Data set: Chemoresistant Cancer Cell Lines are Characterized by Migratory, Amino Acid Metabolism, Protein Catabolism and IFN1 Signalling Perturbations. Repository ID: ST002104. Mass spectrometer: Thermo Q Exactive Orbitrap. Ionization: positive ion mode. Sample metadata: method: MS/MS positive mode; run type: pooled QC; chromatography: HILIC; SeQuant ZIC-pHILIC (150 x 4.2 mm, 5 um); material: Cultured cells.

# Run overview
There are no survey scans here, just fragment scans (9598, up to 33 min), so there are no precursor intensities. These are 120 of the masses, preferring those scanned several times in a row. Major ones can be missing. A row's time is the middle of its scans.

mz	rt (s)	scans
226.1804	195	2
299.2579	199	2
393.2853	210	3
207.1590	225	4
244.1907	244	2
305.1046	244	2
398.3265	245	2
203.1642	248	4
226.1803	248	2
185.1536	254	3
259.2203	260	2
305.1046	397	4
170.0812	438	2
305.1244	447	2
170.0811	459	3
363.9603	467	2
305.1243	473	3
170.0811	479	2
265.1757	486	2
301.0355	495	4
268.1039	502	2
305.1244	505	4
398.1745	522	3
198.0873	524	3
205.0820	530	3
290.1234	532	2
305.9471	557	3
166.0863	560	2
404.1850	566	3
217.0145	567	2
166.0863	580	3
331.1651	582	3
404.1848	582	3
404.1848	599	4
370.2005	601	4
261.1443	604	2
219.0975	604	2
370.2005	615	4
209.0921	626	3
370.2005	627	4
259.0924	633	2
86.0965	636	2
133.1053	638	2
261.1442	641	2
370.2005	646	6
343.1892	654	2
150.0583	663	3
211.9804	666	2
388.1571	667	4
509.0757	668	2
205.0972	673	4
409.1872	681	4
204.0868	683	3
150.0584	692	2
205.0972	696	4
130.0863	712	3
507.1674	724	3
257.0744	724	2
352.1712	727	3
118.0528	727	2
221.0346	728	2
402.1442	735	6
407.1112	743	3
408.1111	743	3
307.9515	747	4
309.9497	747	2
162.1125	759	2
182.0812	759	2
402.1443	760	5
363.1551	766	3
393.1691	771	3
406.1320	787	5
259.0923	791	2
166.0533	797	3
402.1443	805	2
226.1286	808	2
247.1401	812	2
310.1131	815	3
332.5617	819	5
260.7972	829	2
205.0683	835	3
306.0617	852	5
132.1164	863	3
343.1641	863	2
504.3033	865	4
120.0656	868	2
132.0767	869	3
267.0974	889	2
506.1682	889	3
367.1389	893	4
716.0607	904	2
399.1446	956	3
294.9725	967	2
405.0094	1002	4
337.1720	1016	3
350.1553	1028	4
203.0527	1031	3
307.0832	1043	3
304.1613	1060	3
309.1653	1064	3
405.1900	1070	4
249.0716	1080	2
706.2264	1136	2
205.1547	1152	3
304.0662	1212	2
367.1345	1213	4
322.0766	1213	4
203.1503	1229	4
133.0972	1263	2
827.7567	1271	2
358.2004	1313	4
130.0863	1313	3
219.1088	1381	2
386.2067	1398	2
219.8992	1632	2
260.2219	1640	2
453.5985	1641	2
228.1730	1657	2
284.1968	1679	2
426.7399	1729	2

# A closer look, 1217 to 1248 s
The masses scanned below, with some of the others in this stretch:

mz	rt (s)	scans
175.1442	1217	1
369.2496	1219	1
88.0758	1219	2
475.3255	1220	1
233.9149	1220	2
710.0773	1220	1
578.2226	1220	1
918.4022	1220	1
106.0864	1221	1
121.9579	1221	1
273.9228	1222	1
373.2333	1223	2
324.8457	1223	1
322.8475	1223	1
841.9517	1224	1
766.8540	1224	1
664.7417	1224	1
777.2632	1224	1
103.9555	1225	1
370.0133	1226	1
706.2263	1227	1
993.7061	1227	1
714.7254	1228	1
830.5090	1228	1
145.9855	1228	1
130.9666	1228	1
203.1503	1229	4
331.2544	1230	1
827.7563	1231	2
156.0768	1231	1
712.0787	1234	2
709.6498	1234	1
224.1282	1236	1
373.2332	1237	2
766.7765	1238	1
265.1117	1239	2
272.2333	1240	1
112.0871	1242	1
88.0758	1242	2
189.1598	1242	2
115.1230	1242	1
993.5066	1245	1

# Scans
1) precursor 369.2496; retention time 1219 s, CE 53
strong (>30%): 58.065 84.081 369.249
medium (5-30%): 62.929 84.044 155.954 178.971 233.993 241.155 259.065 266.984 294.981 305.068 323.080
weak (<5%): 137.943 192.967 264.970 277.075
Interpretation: Small ions: 84.081 C5H10N+, 84.044 C4H6NO+, 58.065 C3H8N+. Possible markers: 84.081 (lysine or pipecolate immonium), 84.044 (glutamate or glutamine fragment). The spectrum may be mixed.

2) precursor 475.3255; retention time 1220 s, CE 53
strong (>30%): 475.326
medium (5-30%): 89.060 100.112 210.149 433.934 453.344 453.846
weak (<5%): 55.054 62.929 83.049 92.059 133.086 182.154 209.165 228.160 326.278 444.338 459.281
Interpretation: Small ions: 133.086 C6H13O3+, 100.112 C6H14N+, 89.060 C4H9O2+, 83.049 C5H7O+, 55.054 C4H7+. Possible markers: 133.086 (polyethylene glycol unit), 89.060 (polyethylene glycol unit).

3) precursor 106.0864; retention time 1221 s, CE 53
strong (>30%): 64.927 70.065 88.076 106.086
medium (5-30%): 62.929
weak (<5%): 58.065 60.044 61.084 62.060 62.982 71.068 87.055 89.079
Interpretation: The ion is C4H12NO2+. This ion alone may not settle the call. Estimated probability 0.94. The spectrum may be mixed.
Assigned peaks: 106.086: C4H12NO2+ precursor; 88.076: C4H10NO+; 70.065: C4H8N+

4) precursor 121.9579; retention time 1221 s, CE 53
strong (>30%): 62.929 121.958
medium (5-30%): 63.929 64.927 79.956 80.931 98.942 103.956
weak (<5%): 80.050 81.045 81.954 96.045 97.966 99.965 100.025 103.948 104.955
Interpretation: Reads as inorganic or metal-containing ion. Estimated probability 0.80. The spectrum may be mixed.

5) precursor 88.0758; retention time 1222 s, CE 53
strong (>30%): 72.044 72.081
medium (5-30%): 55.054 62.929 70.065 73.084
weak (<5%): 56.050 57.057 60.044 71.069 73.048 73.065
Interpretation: The ion is C4H10NO+.

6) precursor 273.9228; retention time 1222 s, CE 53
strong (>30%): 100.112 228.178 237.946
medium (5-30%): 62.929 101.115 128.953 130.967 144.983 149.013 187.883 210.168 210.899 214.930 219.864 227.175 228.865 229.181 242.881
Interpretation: Reads as inorganic or metal-containing ion. Estimated probability 0.80.

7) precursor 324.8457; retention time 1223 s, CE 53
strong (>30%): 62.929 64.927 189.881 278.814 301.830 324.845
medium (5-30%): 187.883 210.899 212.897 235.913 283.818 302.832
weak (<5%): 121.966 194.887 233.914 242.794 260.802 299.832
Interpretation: Reads as inorganic or metal-containing ion. Estimated probability 0.80.

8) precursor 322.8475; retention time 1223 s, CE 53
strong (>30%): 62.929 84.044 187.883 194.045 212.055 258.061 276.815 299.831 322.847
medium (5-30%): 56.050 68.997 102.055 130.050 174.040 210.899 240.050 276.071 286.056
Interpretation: Small ions: 102.055 C4H8NO2+, 84.044 C4H6NO+, 56.050 C3H6N+. Possible markers: 84.044 (glutamate or glutamine fragment). The spectrum may be mixed.

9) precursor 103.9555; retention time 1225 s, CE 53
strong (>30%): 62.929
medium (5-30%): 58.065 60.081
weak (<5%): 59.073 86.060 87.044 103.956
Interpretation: Unassigned.

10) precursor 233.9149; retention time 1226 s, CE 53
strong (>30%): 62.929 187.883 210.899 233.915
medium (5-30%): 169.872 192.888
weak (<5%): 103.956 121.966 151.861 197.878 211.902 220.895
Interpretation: Reads as inorganic or metal-containing ion. Estimated probability 0.80.

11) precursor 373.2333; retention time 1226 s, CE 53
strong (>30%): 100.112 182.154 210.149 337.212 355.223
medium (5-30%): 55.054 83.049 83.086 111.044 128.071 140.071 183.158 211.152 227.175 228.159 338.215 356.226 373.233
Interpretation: Likely O=C(O)CCCCC(=O)NCCCCCCNC(=O)CCCCC(=O)O (C18H32N2O6, [M+H]+). Estimated probability 0.76.
Assigned peaks: 373.233: C18H33N2O6+ precursor; 355.223: C18H31N2O5+; 337.212: C18H29N2O4+; 228.159: C12H22NO3+ (piece *CCCCCCNC(=O)CCCCC(=O)O); 227.175: C12H23N2O2+; 210.149: C12H20NO2+; 182.154: C11H20NO+; 140.071: C7H10NO2+; 128.071: C6H10NO2+; 111.044: C6H7O2+; 100.112: C6H14N+; 83.086: C6H11+; 83.049: C5H7O+; 55.054: C4H7+
Chance of each structure for C18H32N2O6 [M+H]+: O=C(O)CCCCC(=O)NCCCCCCNC(=O)CCCCC(=O)O, p=0.76; none of these, p=0.24

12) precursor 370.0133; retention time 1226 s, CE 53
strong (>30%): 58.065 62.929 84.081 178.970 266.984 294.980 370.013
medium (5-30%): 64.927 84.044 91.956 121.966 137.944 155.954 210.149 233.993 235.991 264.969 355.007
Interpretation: Reads as inorganic or metal-containing ion. Estimated probability 0.80.

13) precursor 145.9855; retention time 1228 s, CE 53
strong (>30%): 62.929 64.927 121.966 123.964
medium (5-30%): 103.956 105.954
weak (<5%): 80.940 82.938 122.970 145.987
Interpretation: Reads as inorganic or metal-containing ion. Estimated probability 0.80.

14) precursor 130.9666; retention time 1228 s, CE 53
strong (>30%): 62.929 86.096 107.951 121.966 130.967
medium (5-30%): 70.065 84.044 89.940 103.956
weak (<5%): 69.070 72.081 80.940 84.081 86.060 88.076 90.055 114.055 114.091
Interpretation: Likely copper adduct ion: CuC3H4N2+. Estimated probability 0.96.

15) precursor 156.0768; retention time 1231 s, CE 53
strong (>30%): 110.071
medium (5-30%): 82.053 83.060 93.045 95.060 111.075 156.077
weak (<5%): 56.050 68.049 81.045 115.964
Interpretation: histidine, C6H9N3O2, [M+H]+, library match (level 2). SMILES NC(Cc1cnc[nH]1)C(=O)O.
Assigned peaks: 156.077: C6H10N3O2+ precursor; 110.071: C5H8N3+ histidine immonium; 95.060: C5H7N2+; 93.045: C5H5N2+; 83.060: C4H7N2+ (piece *Cc1cnc[nH]1); 81.045: C4H5N2+ (piece *Cc1cnc[nH]1); 68.049: C4H6N+; 56.050: C3H6N+

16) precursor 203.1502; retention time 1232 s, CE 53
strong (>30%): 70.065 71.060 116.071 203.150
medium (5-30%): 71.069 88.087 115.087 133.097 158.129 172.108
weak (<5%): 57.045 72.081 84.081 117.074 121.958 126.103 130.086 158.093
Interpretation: [M+H]+ of Symmetric dimethylarginine (C8H18N4O2); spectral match. CN=C(NC)NCCCC(N)C(=O)O.
Assigned peaks: 203.150: C8H19N4O2+ precursor; 172.108: C7H14N3O2+; 158.129: C7H16N3O+; 133.097: C5H13N2O2+ (piece *NCCCC(N)C(=O)O); 126.103: C6H12N3+; 116.071: C5H10NO2+ (piece *CCCC(N)C(=O)O); 115.087: C5H11N2O+; 88.087: C3H10N3+; 72.081: C4H10N+; 71.060: C3H7N2+; 70.065: C4H8N+; 57.045: C2H5N2+

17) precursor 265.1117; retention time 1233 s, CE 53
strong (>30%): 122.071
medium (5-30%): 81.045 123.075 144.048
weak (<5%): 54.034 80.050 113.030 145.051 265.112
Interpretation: [M]+, C12H17N4OS, Cc1ncc(C[n+]2csc(CCO)c2C)c(=N)[nH]1, Thiamine [level 2].
Assigned peaks: 265.112: C12H17N4OS+ precursor; 144.048: C6H10NOS+; 122.071: C6H8N3+ (piece *Cc1cnc(C)[nH]c1=N); 81.045: C4H5N2+; 80.050: C5H6N+; 54.034: C3H4N+

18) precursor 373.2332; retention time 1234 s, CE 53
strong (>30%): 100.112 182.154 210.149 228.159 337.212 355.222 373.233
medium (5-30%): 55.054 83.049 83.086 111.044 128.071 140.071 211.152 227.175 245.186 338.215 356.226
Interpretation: The ion is C18H33N2O6+. Estimated probability 0.98.
Assigned peaks: 373.233: C18H33N2O6+ precursor; 355.222: C18H31N2O5+; 337.212: C18H29N2O4+; 245.186: C12H25N2O3+; 228.159: C12H22NO3+; 227.175: C12H23N2O2+; 210.149: C12H20NO2+; 182.154: C11H20NO+; 140.071: C7H10NO2+; 128.071: C6H10NO2+; 111.044: C6H7O2+; 100.112: C6H14N+; 83.086: C6H11+; 83.049: C5H7O+; 55.054: C4H7+

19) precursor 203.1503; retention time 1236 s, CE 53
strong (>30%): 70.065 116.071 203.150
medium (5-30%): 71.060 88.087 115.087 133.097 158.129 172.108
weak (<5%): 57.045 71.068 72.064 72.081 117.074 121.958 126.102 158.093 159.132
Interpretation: [M+H]+ of Symmetric dimethylarginine (C8H18N4O2); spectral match. N(C)C(=NC)NCCCC(N)C(=O)O Could also be N,N-dimethylarginine (CN(C)C(=N)NCCCC(N)C(=O)O).
Assigned peaks: 203.150: C8H19N4O2+ precursor; 172.108: C7H14N3O2+; 158.129: C7H16N3O+; 133.097: C5H13N2O2+; 126.102: C6H12N3+; 116.071: C5H10NO2+; 115.087: C5H11N2O+; 88.087: C3H10N3+; 72.081: C4H10N+; 71.060: C3H7N2+; 70.065: C4H8N+; 57.045: C2H5N2+

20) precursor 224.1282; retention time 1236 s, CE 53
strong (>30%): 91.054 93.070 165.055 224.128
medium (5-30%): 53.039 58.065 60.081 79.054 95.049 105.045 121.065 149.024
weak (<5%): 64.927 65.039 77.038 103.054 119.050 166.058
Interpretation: The ion is C12H18NO3+. Estimated probability 1.00.
Assigned peaks: 224.128: C12H18NO3+ precursor; 165.055: C9H9O3+; 121.065: C8H9O+; 119.050: C8H7O+; 103.054: C8H7+; 95.049: C6H7O+; 93.070: C7H9+; 91.054: C7H7+; 79.054: C6H7+; 77.038: C6H5+; 65.039: C5H5+; 60.081: C3H10N+; 58.065: C3H8N+; 53.039: C4H5+
Chance of each structure for C12H18NO3 [M]+: tyrosine betaine, C[N+](C)(C)C(Cc1ccc(O)cc1)C(=O)O, p=0.10; C[N+](C)(C)CC(OC(=O)O)c1ccccc1 (in silico), p=0.05; none of these, p=0.85

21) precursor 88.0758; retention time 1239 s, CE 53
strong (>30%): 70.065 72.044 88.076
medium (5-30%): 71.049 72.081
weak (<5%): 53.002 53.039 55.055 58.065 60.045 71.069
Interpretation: The ion is C4H10NO+. Estimated probability 0.96.
Assigned peaks: 88.076: C4H10NO+ precursor; 72.044: C3H6NO+; 71.049: C4H7O+; 70.065: C4H8N+; 60.045: C2H6NO+

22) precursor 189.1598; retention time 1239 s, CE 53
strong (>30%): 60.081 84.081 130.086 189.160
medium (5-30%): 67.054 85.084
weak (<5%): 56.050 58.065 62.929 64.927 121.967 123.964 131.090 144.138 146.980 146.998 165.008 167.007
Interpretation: [M+H]+ of Nepsilon,nepsilon,nepsilon-trimethyllysine (C9H20N2O2); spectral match. C[N+](C)(C)CCCCC(N)C(=O)[O-] A positional isomer or stereoisomer could give the same spectrum.
Assigned peaks: 189.160: C9H21N2O2+ precursor; 144.138: C8H18NO+; 130.086: C6H12NO2+; 84.081: C5H10N+; 60.081: C3H10N+ protonated trimethylamine

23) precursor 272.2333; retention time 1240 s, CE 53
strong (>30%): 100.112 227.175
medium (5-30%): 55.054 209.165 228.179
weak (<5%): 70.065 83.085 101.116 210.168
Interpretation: Formula C14H29N3O2 ([M+H]+), rings plus double bonds: 2. No structure assigned.
Assigned peaks: 227.175: C12H23N2O2+; 209.165: C12H21N2O+; 100.112: C6H14N+; 55.054: C4H7+

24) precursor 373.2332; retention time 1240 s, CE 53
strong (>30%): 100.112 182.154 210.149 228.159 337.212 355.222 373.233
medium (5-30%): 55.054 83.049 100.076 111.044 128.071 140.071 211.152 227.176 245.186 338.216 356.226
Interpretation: The ion is C18H33N2O6+. Estimated probability 0.98.
Assigned peaks: 373.233: C18H33N2O6+ precursor; 355.222: C18H31N2O5+; 337.212: C18H29N2O4+; 245.186: C12H25N2O3+; 228.159: C12H22NO3+; 227.176: C12H23N2O2+; 210.149: C12H20NO2+; 182.154: C11H20NO+; 140.071: C7H10NO2+; 128.071: C6H10NO2+; 111.044: C6H7O2+; 100.112: C6H14N+; 100.076: C5H10NO+; 83.049: C5H7O+; 55.054: C4H7+

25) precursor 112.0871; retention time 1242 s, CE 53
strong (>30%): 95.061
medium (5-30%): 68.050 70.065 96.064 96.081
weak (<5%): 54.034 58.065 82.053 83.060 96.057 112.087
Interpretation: C5H10N3+; most likely C5H9N3 as [M+H]+. No structure assigned. Estimated probability 0.99.
Assigned peaks: 112.087: C5H10N3+ precursor; 95.061: C5H7N2+; 70.065: C4H8N+; 68.050: C4H6N+
Chance of each structure for C5H9N3 [M+H]+: Histamine, NCCc1c[nH]cn1, p=0.41; none of these, p=0.59

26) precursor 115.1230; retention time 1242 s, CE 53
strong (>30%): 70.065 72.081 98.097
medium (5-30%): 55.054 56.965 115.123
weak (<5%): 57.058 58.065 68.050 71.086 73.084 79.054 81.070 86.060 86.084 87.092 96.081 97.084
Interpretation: C6H15N2+; most likely C6H14N2 as [M+H]+. No structure assigned. Estimated probability 0.91.
Assigned peaks: 115.123: C6H15N2+ precursor; 98.097: C6H12N+; 72.081: C4H10N+; 70.065: C4H8N+; 55.054: C4H7+

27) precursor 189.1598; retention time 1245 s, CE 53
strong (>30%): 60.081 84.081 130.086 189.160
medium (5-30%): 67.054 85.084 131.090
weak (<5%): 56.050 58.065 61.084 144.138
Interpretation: Nepsilon,nepsilon,nepsilon-trimethyllysine, C9H20N2O2, [M+H]+, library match (level 2). SMILES C[N+](C)(C)CCCCC(N)C(=O)[O-] Stereochemistry is not determined.
Assigned peaks: 189.160: C9H21N2O2+ precursor; 144.138: C8H18NO+; 130.086: C6H12NO2+; 84.081: C5H10N+; 60.081: C3H10N+ protonated trimethylamine

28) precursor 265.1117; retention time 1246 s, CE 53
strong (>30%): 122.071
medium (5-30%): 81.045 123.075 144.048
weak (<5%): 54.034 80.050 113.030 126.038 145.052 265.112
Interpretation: Thiamine, C12H17N4OS, [M]+, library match (level 2). SMILES Cc1ncc(C[n+]2csc(CCO)c2C)c(=N)[nH]1.
Assigned peaks: 265.112: C12H17N4OS+ precursor; 144.048: C6H10NOS+; 126.038: C6H8NS+; 122.071: C6H8N3+ (piece *Cc1cnc(C)[nH]c1=N); 81.045: C4H5N2+; 80.050: C5H6N+; 54.034: C3H4N+

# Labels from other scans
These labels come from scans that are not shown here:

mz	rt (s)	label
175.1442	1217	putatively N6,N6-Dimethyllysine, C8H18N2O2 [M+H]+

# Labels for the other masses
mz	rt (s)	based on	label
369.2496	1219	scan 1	not assigned
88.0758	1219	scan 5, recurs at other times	probably C4H10NO+ (perhaps background, or a peak's tail)
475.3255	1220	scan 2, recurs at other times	not assigned (perhaps background, or a peak's tail)
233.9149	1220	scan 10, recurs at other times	probably an inorganic or metal-containing ion (perhaps background, or a peak's tail)
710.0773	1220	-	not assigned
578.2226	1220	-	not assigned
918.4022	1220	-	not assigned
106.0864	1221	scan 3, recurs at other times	probably C4H12NO2+ (the spectrum may be mixed) (perhaps background, or a peak's tail)
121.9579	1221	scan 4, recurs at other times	probably an inorganic or metal-containing ion (perhaps background, or a peak's tail)
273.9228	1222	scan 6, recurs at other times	probably an inorganic or metal-containing ion (perhaps background, or a peak's tail)
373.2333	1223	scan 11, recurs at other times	likely O=C(O)CCCCC(=O)NCCCCCCNC(=O)CCCCC(=O)O, C18H32N2O6 [M+H]+, usually a lab contaminant (perhaps background, or a peak's tail)
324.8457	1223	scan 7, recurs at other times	probably an inorganic or metal-containing ion (perhaps background, or a peak's tail)
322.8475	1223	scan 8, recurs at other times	not assigned (perhaps background, or a peak's tail)
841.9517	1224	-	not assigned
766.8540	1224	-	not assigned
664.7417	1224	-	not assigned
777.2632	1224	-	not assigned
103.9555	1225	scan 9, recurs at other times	not assigned (perhaps background, or a peak's tail)
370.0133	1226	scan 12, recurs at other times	probably an inorganic or metal-containing ion (perhaps background, or a peak's tail)
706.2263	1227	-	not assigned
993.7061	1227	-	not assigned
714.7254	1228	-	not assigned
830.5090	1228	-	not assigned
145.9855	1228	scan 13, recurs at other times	probably an inorganic or metal-containing ion (perhaps background, or a peak's tail)
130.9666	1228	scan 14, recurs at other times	probably a copper adduct ion (perhaps background, or a peak's tail)
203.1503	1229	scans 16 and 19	putatively Symmetric dimethylarginine, C8H18N4O2 [M+H]+
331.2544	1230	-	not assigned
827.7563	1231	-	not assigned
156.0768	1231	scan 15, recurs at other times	putatively histidine, C6H9N3O2 [M+H]+ (perhaps background, or a peak's tail)
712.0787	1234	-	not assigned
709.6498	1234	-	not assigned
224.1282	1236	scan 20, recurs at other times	C12H18NO3+ (perhaps background, or a peak's tail)
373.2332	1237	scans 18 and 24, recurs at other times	C18H33N2O6+ (perhaps background, or a peak's tail)
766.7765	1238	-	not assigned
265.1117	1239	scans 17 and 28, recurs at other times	putatively Thiamine, C12H17N4OS [M]+ (perhaps background, or a peak's tail)
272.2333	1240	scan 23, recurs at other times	probably C14H29N3O2 [M+H]+ (perhaps background, or a peak's tail)
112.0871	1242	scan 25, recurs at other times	probably C5H9N3 [M+H]+ (perhaps background, or a peak's tail)
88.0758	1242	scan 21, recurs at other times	C4H10NO+ (perhaps background, or a peak's tail)
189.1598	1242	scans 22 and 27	putatively Nepsilon,nepsilon,nepsilon-trimethyllysine, C9H20N2O2 [M+H]+
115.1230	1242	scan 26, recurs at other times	probably C6H14N2 [M+H]+ (perhaps background, or a peak's tail)
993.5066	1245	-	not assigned